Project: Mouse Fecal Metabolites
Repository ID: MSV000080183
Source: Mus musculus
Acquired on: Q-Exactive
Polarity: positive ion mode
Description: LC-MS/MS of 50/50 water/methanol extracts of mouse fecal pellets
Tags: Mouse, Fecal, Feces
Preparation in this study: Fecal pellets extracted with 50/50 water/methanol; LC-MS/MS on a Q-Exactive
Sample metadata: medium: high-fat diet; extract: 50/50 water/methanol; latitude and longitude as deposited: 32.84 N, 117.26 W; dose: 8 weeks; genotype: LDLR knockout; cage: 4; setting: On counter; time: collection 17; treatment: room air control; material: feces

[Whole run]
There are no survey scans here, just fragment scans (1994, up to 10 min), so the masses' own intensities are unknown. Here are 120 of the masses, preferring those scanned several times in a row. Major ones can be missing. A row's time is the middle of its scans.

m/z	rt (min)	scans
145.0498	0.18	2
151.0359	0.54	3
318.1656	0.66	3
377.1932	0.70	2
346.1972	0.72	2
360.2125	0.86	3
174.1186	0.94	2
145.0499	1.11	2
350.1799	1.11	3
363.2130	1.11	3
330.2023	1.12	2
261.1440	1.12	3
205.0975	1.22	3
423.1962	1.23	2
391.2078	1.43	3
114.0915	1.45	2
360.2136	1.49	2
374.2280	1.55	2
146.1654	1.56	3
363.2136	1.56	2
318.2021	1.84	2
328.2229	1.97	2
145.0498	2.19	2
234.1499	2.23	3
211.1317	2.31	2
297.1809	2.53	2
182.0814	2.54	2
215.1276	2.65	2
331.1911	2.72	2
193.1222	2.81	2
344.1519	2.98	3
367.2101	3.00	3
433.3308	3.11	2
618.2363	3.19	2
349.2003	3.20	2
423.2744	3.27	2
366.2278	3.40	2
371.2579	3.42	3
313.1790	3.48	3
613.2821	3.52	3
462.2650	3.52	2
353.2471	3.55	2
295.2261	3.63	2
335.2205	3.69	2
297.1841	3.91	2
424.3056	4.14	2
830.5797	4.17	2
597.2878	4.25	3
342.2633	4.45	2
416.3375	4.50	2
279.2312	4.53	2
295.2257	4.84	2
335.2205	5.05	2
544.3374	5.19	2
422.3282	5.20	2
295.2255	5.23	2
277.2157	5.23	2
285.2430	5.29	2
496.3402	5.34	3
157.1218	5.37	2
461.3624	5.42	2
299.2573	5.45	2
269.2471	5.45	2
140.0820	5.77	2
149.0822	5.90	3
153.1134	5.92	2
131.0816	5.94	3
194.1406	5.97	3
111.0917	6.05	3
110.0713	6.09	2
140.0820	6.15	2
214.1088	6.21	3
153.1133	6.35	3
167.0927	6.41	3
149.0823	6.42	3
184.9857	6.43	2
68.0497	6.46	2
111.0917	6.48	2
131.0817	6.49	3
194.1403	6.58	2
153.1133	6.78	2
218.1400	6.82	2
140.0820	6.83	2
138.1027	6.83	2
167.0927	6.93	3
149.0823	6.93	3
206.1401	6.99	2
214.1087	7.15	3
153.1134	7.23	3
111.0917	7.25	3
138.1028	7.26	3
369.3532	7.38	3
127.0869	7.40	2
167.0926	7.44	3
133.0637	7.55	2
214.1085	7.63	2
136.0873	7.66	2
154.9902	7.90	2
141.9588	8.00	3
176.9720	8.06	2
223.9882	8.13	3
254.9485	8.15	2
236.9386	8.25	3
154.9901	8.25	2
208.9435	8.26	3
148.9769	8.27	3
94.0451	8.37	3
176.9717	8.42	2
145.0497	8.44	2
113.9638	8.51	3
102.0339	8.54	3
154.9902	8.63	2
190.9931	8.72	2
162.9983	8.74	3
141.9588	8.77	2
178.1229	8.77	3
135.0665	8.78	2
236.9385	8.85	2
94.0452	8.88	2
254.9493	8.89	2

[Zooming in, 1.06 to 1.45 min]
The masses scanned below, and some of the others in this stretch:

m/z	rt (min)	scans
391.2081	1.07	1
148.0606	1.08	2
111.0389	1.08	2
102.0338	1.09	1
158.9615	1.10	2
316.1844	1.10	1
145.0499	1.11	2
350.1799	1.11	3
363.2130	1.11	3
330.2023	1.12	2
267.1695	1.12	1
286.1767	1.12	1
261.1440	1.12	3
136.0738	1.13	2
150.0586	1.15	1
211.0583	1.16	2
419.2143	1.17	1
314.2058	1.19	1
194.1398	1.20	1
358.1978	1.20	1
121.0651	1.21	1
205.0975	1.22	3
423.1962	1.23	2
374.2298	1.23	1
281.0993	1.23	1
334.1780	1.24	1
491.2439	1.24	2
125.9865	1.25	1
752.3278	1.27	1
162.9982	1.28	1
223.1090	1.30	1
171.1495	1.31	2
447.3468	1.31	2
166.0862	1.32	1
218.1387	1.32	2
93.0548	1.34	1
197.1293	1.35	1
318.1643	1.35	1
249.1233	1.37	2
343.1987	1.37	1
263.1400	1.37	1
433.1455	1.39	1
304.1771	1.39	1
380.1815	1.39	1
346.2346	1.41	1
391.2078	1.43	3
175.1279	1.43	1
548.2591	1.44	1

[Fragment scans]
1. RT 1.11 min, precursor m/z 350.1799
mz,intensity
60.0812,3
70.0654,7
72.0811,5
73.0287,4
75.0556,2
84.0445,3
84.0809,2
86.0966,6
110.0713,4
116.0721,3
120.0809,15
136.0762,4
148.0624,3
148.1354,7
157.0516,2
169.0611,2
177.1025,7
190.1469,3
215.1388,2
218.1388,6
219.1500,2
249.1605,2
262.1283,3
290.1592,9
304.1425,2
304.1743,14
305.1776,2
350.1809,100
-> Tentative composition C15H28NO8+. (p = 0.64).
Peak formulas, by exact mass:
- 350.1809 C15H28NO8+ precursor
- 304.1743 C14H26NO6+ (loss of CH2O2)
- 290.1592 C13H24NO6+ (loss of C2H4O2)
- 262.1283 C11H20NO6+ (loss of C4H8O2)
- 218.1388 C10H20NO4+
- 157.0516 C10H7NO+•
- 136.0762 C8H10NO+
- 120.0809 C8H10N+
- 86.0966 C5H12N+
- 84.0809 C5H10N+
- 84.0445 C4H6NO+
- 73.0287 C3H5O2+
- 72.0811 C4H10N+
- 70.0654 C4H8N+
- 60.0812 C3H10N+

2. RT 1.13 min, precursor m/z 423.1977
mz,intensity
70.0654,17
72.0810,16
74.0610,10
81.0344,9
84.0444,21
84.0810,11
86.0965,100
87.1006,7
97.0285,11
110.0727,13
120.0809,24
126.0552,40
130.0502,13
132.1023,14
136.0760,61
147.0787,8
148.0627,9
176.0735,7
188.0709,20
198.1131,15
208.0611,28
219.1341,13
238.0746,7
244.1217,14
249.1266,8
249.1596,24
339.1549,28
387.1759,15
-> Tentative composition C17H31N2O10+. A better scan would help confirm this. (p = 0.57).
Peak formulas, by exact mass:
- 387.1759 C17H27N2O8+ (loss of 2 H2O)
- 339.1549 C16H23N2O6+
- 249.1596 C14H21N2O2+
- 244.1217 C14H16N2O2+•
- 219.1341 C9H19N2O4+
- 208.0611 C10H10NO4+
- 198.1131 C10H16NO3+
- 188.0709 C11H10NO2+
- 136.0760 C8H10NO+
- 132.1023 C6H14NO2+
- 130.0502 C5H8NO3+
- 126.0552 C6H8NO2+
- 120.0809 C8H10N+
- 97.0285 C5H5O2+
- 86.0965 C5H12N+
- 84.0810 C5H10N+
- 84.0444 C4H6NO+
- 81.0344 C5H5O+
- 74.0610 C3H8NO+
- 72.0810 C4H10N+
- 70.0654 C4H8N+

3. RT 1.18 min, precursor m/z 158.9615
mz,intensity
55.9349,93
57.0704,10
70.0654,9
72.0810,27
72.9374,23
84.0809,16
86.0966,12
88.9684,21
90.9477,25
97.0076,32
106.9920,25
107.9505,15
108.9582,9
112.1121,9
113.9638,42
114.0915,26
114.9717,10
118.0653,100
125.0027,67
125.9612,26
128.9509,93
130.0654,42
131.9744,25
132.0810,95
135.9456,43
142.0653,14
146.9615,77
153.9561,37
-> Reads as salt cluster ion. (p = 0.97)

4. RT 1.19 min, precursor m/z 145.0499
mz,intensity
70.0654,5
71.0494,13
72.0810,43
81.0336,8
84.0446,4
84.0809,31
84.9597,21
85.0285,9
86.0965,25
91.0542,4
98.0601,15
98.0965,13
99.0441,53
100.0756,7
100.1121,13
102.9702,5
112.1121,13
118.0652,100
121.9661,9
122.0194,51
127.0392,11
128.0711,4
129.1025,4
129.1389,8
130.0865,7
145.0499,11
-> Mass differences fit H2O to 127.0392, CH2O2 to 99.0441, C2H2O3 to 71.0494. Low-mass fragments fit 85.0285 C4H5O2+.

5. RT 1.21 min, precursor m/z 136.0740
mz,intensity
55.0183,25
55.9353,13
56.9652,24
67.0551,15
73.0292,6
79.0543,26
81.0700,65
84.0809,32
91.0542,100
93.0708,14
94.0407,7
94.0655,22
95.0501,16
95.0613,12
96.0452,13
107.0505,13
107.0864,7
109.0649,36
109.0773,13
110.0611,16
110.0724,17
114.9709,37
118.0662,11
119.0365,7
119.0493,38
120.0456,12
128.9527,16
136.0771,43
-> Low-mass fragments fit 95.0613 C5H7N2+, 94.0655 C6H8N+, 91.0542 C7H7+, 84.0809 C5H10N+, 81.0700 C6H9+, 79.0543 C6H7+, 67.0551 C5H7+, 55.0183 C3H3O+.

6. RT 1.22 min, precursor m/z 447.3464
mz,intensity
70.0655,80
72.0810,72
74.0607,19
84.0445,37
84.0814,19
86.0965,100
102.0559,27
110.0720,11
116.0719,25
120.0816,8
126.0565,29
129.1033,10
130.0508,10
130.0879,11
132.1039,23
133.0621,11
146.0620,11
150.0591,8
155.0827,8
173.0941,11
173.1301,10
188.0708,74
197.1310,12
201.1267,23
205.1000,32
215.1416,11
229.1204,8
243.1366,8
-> Low-mass fragments fit 130.0508 C5H8NO3+, 129.1033 C6H13N2O+, 120.0816 C8H10N+, 102.0559 C4H8NO2+, 86.0965 C5H12N+, 84.0814 C5H10N+, 84.0445 C4H6NO+, 74.0607 C3H8NO+, 72.0810 C4H10N+, 70.0655 C4H8N+.

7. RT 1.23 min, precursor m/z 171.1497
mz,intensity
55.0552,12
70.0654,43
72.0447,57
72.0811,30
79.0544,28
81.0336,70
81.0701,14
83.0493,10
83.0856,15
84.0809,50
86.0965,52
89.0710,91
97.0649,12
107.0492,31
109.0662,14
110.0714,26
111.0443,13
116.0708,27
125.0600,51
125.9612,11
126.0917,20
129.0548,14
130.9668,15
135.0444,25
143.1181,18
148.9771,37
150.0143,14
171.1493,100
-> C9H19N2O+; most likely C9H18N2O as [M+H]+. No structure assigned. A better scan would help confirm this. (p = 0.79).
Peak formulas, by exact mass:
- 171.1493 C9H19N2O+ precursor
- 143.1181 C7H15N2O+ (loss of C2H4)
- 126.0917 C7H12NO+ (loss of C2H7N)
- 97.0649 C6H9O+ (loss of C3H10N2)
- 89.0710 C3H9N2O+ (loss of C6H10)
- 86.0965 C5H12N+ (loss of C4H7NO)
- 84.0809 C5H10N+ (loss of C4H9NO)
- 83.0856 C6H11+ (loss of C3H8N2O)
- 83.0493 C5H7O+ (loss of C4H12N2)
- 81.0701 C6H9+ (loss of C3H10N2O)
- 81.0336 C5H5O+
- 79.0544 C6H7+
- 72.0811 C4H10N+ (loss of C5H9NO)
- 72.0447 C3H6NO+ (loss of C6H13N)
- 70.0654 C4H8N+
- 55.0552 C4H7+

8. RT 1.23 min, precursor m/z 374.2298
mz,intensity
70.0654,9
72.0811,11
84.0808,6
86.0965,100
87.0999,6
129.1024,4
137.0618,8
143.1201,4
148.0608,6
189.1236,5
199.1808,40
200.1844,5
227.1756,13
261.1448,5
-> Tentatively Ile-Ile-Glu, CCC(C)C(N)C(=O)NC(C(=O)NC(CCC(=O)O)C(=O)O)C(C)CC or a related isomer (C17H31N3O6, [M+H]+). (p = 0.51).
Peak formulas, by exact mass:
- 261.1448 C11H21N2O5+
- 227.1756 C12H23N2O2+
- 199.1808 C11H23N2O+
- 189.1236 C8H17N2O3+
- 148.0608 C5H10NO4+
- 129.1024 C6H13N2O+
- 86.0965 C5H12N+
- 84.0808 C5H10N+
- 72.0811 C4H10N+
- 70.0654 C4H8N+
Candidates for C17H31N3O6 [M+H]+, with the chance of each:
- 16% Ile-Ile-Glu, CCC(C)C(N)C(=O)NC(C(=O)NC(CCC(=O)O)C(=O)O)C(C)CC
- 10% Leu-Leu-Glu, CC(C)CC(N)C(=O)NC(CC(C)C)C(=O)NC(CCC(=O)O)C(=O)O
- 7% Ile-Leu-Glu, CCC(C)C(N)C(=O)NC(CC(C)C)C(=O)NC(CCC(=O)O)C(=O)O
- 5% Leu-Ile-Glu, CCC(C)C(NC(=O)C(N)CC(C)C)C(=O)NC(CCC(=O)O)C(=O)O
- 62% something else

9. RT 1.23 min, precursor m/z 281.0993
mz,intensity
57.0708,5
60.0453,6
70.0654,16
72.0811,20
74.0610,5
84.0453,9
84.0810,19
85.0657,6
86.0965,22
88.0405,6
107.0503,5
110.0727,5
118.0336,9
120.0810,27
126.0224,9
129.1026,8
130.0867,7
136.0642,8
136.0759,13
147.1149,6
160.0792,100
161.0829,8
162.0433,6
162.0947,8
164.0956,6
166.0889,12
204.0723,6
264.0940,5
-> Tentative composition C10H21N2O3S2+. (p = 0.66).
Peak formulas, by exact mass:
- 166.0889 C6H16NO2S+
- 162.0947 C7H16NOS+
- 160.0792 C7H14NOS+
- 136.0759 C8H10NO+
- 130.0867 C6H12NO2+
- 129.1026 C6H13N2O+
- 126.0224 C2H8NO3S+
- 120.0810 C8H10N+
- 107.0503 C7H7O+
- 88.0405 C3H6NO2+
- 86.0965 C5H12N+
- 85.0657 C5H9O+
- 84.0810 C5H10N+
- 84.0453 C4H6NO+
- 74.0610 C3H8NO+
- 72.0811 C4H10N+
- 70.0654 C4H8N+
- 60.0453 C2H6NO+
- 57.0708 C4H9+

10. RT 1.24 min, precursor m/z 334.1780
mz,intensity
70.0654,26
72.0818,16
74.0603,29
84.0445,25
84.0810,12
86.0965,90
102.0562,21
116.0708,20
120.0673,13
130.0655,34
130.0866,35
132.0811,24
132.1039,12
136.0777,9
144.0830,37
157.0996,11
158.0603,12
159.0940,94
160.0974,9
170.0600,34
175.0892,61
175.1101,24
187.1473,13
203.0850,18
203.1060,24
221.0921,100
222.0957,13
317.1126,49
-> Tentative composition C17H24N3O4+. A better scan would help confirm this. (p = 0.66).
Peak formulas, by exact mass:
- 221.0921 C11H13N2O3+
- 203.1060 C13H15O2+
- 203.0850 C16H11+
- 187.1473 C14H19+
- 175.1101 C10H13N3+•
- 170.0600 C11H8NO+
- 158.0603 C10H8NO+
- 132.0811 C9H10N+
- 130.0866 C6H12NO2+
- 130.0655 C9H8N+
- 120.0673 C7H8N2+•
- 116.0708 C5H10NO2+
- 86.0965 C5H12N+
- 84.0810 C5H10N+
- 84.0445 C4H6NO+
- 74.0603 C3H8NO+
- 72.0818 C4H10N+
- 70.0654 C4H8N+
Candidates for C17H23N3O4 [M+H]+, with the chance of each:
- 9% CC(C)CC(NC(=O)C(N)CC1C(=O)Nc2ccccc21)C(=O)O
- 5% CC(C)CC(N)C(=O)NC(CC1C(=O)Nc2ccccc21)C(=O)O (in silico)
- 86% something else

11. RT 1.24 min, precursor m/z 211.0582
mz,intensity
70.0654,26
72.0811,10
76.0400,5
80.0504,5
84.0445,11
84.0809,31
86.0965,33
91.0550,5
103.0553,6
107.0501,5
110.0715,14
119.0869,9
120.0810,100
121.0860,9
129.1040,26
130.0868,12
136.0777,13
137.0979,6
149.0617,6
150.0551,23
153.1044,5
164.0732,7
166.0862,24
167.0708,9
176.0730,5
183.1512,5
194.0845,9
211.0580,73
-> Low-mass fragments fit 80.0504 C5H6N+, 76.0400 C2H6NO2+.

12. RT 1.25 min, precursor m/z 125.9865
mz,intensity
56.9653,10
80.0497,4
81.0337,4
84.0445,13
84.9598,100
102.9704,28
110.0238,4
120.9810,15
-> Reads as calcium adduct ion (CaC3H4NO2+). (p = 0.65)

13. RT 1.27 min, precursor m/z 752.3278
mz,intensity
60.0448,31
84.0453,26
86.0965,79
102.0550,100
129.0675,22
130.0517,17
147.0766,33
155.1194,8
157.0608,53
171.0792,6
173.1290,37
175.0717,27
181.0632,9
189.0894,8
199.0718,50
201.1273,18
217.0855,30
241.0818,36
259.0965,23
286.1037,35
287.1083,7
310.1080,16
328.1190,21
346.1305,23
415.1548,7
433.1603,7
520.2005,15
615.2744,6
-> Tentative composition C29H50N7O16+. (p = 0.62).
Peak formulas, by exact mass:
- 217.0855 C13H13O3+
- 201.1273 C14H17O+
- 189.0894 C8H9N6+
- 173.1290 C8H17N2O2+
- 157.0608 C6H9N2O3+
- 147.0766 C5H11N2O3+
- 130.0517 C8H6N2+•
- 102.0550 C4H8NO2+
- 86.0965 C5H12N+
- 84.0453 C4H6NO+
- 60.0448 C2H6NO+

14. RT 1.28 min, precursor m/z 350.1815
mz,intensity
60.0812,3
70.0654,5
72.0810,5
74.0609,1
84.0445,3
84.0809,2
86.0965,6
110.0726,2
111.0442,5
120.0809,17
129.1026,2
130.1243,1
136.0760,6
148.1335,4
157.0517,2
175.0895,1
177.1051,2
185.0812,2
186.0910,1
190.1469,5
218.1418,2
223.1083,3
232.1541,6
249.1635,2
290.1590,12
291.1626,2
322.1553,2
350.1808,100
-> Tentative composition C15H28NO8+. (p = 0.81).
Peak formulas, by exact mass:
- 350.1808 C15H28NO8+ precursor
- 290.1590 C13H24NO6+ (loss of C2H4O2)
- 232.1541 C11H22NO4+
- 186.0910 C12H12NO+
- 185.0812 C9H13O4+
- 157.0517 C10H7NO+•
- 148.1335 C7H18NO2+
- 136.0760 C8H10NO+
- 120.0809 C8H10N+
- 111.0442 C6H7O2+
- 86.0965 C5H12N+
- 84.0809 C5H10N+
- 84.0445 C4H6NO+
- 74.0609 C3H8NO+
- 72.0810 C4H10N+
- 70.0654 C4H8N+
- 60.0812 C3H10N+

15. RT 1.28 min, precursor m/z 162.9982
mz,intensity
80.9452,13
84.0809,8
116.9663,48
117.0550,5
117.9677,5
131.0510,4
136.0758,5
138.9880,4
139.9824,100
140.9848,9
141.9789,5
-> Reads as inorganic or metal-containing ion. (p = 0.80)

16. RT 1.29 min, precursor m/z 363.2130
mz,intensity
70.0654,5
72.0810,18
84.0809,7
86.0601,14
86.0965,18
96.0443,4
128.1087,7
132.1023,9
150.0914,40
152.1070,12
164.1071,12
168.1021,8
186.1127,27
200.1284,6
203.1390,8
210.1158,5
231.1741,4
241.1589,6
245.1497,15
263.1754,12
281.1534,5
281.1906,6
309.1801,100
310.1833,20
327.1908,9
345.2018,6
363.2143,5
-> C16H31N2O7+; most likely C16H30N2O7 as [M+H]+. No structure assigned. (p = 0.85).
Peak formulas, by exact mass:
- 363.2143 C16H31N2O7+ precursor
- 345.2018 C16H29N2O6+ (loss of H2O)
- 327.1908 C16H27N2O5+ (loss of 2 H2O)
- 309.1801 C16H25N2O4+ (loss of 3 H2O)
- 263.1754 C15H23N2O2+
- 245.1497 C11H21N2O4+
- 203.1390 C9H19N2O3+
- 200.1284 C10H18NO3+
- 186.1127 C9H16NO3+
- 168.1021 C9H14NO2+
- 164.1071 C10H14NO+
- 152.1070 C9H14NO+
- 150.0914 C9H12NO+
- 132.1023 C6H14NO2+
- 96.0443 C5H6NO+
- 86.0965 C5H12N+
- 86.0601 C4H8NO+
- 84.0809 C5H10N+
- 72.0810 C4H10N+
- 70.0654 C4H8N+

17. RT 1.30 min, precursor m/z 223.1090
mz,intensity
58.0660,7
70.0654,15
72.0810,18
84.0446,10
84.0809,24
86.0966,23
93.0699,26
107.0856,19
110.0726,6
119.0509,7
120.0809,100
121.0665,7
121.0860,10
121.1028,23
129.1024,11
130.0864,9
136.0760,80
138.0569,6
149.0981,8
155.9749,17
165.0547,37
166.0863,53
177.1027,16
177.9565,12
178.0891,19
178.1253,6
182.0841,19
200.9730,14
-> Tentatively Glycyl-phenylalanine, NCC(=O)NC(Cc1ccccc1)C(=O)O or a related isomer (C11H14N2O3, [M+H]+). (p = 0.59). Class: Carboxylic acids and derivatives.
Peak formulas, by exact mass:
- 177.1027 C10H13N2O+ (loss of CH2O2)
- 166.0863 C9H12NO2+ (loss of C2H3NO)
- 165.0547 C9H9O3+ (loss of C2H6N2)
- 136.0760 C8H10NO+ (loss of C3H5NO2)
- 130.0864 C6H12NO2+ (loss of C5H3NO)
- 120.0809 C8H10N+
- 107.0856 C8H11+
- 93.0699 C7H9+
- 86.0966 C5H12N+
- 84.0809 C5H10N+
- 84.0446 C4H6NO+
- 72.0810 C4H10N+
- 70.0654 C4H8N+
- 58.0660 C3H8N+
Candidates for C11H14N2O3 [M+H]+, with the chance of each:
- 35% Glycyl-phenylalanine, NCC(=O)NC(Cc1ccccc1)C(=O)O
- 65% something else

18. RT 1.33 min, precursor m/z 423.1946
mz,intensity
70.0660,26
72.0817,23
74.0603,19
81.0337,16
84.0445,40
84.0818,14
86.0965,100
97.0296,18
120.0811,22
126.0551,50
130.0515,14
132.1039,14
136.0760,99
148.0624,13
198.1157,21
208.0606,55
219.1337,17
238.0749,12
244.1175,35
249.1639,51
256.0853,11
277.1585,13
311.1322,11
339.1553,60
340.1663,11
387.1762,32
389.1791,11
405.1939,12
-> Low-mass fragments fit 120.0811 C8H10N+, 97.0296 C5H5O2+, 86.0965 C5H12N+, 84.0818 C5H10N+, 84.0445 C4H6NO+, 74.0603 C3H8NO+, 72.0817 C4H10N+, 70.0660 C4H8N+.

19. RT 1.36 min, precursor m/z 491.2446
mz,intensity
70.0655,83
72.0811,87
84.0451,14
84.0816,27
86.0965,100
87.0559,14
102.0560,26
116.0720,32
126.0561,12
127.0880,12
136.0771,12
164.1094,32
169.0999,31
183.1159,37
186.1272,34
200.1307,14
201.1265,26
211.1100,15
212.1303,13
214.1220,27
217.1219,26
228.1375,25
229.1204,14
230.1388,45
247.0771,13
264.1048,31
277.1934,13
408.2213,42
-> Low-mass fragments fit 126.0561 C6H8NO2+, 102.0560 C4H8NO2+, 87.0559 C3H7N2O+, 86.0965 C5H12N+, 84.0816 C5H10N+, 84.0451 C4H6NO+, 72.0811 C4H10N+, 70.0655 C4H8N+.

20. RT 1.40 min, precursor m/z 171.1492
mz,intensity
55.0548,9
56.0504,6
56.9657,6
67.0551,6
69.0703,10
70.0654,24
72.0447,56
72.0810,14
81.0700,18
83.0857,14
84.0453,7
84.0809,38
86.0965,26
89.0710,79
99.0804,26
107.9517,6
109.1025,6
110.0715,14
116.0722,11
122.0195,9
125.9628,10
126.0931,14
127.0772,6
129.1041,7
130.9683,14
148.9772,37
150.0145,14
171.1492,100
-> C9H19N2O+; most likely C9H18N2O as [M+H]+. No structure assigned. (p = 0.87).
Peak formulas, by exact mass:
- 171.1492 C9H19N2O+ precursor
- 99.0804 C6H11O+ (loss of C3H8N2)
- 89.0710 C3H9N2O+ (loss of C6H10)
- 86.0965 C5H12N+ (loss of C4H7NO)
- 84.0809 C5H10N+ (loss of C4H9NO)
- 84.0453 C4H6NO+ (loss of C5H13N)
- 83.0857 C6H11+ (loss of C3H8N2O)
- 81.0700 C6H9+ (loss of C3H10N2O)
- 72.0810 C4H10N+ (loss of C5H9NO)
- 72.0447 C3H6NO+ (loss of C6H13N)
- 70.0654 C4H8N+
- 69.0703 C5H9+
- 67.0551 C5H7+
- 56.0504 C3H6N+
- 55.0548 C4H7+

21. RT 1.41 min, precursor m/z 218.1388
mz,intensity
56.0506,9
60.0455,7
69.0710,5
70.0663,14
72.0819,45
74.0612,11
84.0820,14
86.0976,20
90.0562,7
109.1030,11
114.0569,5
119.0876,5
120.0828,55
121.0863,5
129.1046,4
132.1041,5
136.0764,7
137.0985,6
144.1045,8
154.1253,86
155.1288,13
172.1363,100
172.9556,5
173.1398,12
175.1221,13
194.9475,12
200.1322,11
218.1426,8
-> The ion is C10H20NO4+. A better scan would help confirm this.

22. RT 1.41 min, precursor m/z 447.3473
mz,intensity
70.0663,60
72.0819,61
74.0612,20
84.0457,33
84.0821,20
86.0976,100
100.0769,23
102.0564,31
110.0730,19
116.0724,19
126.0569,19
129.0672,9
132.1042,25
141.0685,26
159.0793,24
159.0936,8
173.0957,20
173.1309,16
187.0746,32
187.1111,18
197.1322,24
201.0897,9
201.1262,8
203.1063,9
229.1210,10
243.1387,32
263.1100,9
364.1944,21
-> Low-mass fragments fit 100.0769 C5H10NO+, 86.0976 C5H12N+, 74.0612 C3H8NO+, 72.0819 C4H10N+, 70.0663 C4H8N+.

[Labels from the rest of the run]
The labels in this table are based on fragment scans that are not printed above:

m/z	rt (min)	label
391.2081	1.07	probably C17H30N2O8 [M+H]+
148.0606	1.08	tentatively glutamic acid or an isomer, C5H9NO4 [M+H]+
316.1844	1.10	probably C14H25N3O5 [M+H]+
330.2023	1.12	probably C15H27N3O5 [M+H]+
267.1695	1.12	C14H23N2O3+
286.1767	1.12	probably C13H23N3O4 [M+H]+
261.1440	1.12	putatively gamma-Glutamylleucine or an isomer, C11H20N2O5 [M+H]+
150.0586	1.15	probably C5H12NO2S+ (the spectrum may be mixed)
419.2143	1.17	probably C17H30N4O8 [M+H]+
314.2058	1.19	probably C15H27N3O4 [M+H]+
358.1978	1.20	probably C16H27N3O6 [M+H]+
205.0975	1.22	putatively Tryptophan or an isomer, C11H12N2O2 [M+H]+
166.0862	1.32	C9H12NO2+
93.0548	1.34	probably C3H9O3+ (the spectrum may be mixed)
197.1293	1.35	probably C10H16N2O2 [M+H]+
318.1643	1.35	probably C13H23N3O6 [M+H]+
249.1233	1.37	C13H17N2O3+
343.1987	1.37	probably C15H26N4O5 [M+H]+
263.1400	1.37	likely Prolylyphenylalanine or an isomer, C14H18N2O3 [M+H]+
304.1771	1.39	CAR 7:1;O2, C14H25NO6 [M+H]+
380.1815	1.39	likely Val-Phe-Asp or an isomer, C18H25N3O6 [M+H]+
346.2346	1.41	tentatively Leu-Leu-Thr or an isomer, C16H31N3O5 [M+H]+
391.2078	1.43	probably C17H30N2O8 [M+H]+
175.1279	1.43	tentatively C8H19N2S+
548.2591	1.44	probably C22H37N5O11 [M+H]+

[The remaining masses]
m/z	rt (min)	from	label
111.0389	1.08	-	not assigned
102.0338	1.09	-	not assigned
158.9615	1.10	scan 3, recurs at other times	probably a salt cluster ion (perhaps background, or a peak's tail)
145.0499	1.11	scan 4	not assigned
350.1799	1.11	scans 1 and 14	tentatively C15H28NO8+
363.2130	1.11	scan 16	probably C16H30N2O7 [M+H]+
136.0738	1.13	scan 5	not assigned
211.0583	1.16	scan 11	not assigned
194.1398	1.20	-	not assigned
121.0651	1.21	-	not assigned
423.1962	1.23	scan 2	tentatively C17H31N2O10+
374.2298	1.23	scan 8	tentatively Ile-Ile-Glu or an isomer, C17H31N3O6 [M+H]+
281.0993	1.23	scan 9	tentatively C10H21N2O3S2+
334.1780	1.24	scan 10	tentatively C17H24N3O4+
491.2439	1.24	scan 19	not assigned
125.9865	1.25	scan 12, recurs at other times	probably a calcium adduct ion (perhaps background, or a peak's tail)
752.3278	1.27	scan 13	tentatively C29H50N7O16+
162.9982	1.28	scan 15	probably an inorganic or metal-containing ion
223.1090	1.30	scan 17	tentatively Glycyl-phenylalanine or an isomer, C11H14N2O3 [M+H]+
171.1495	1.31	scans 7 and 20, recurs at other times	probably C9H18N2O [M+H]+ (perhaps background, or a peak's tail)
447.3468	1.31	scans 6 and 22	not assigned
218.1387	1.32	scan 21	probably C10H20NO4+
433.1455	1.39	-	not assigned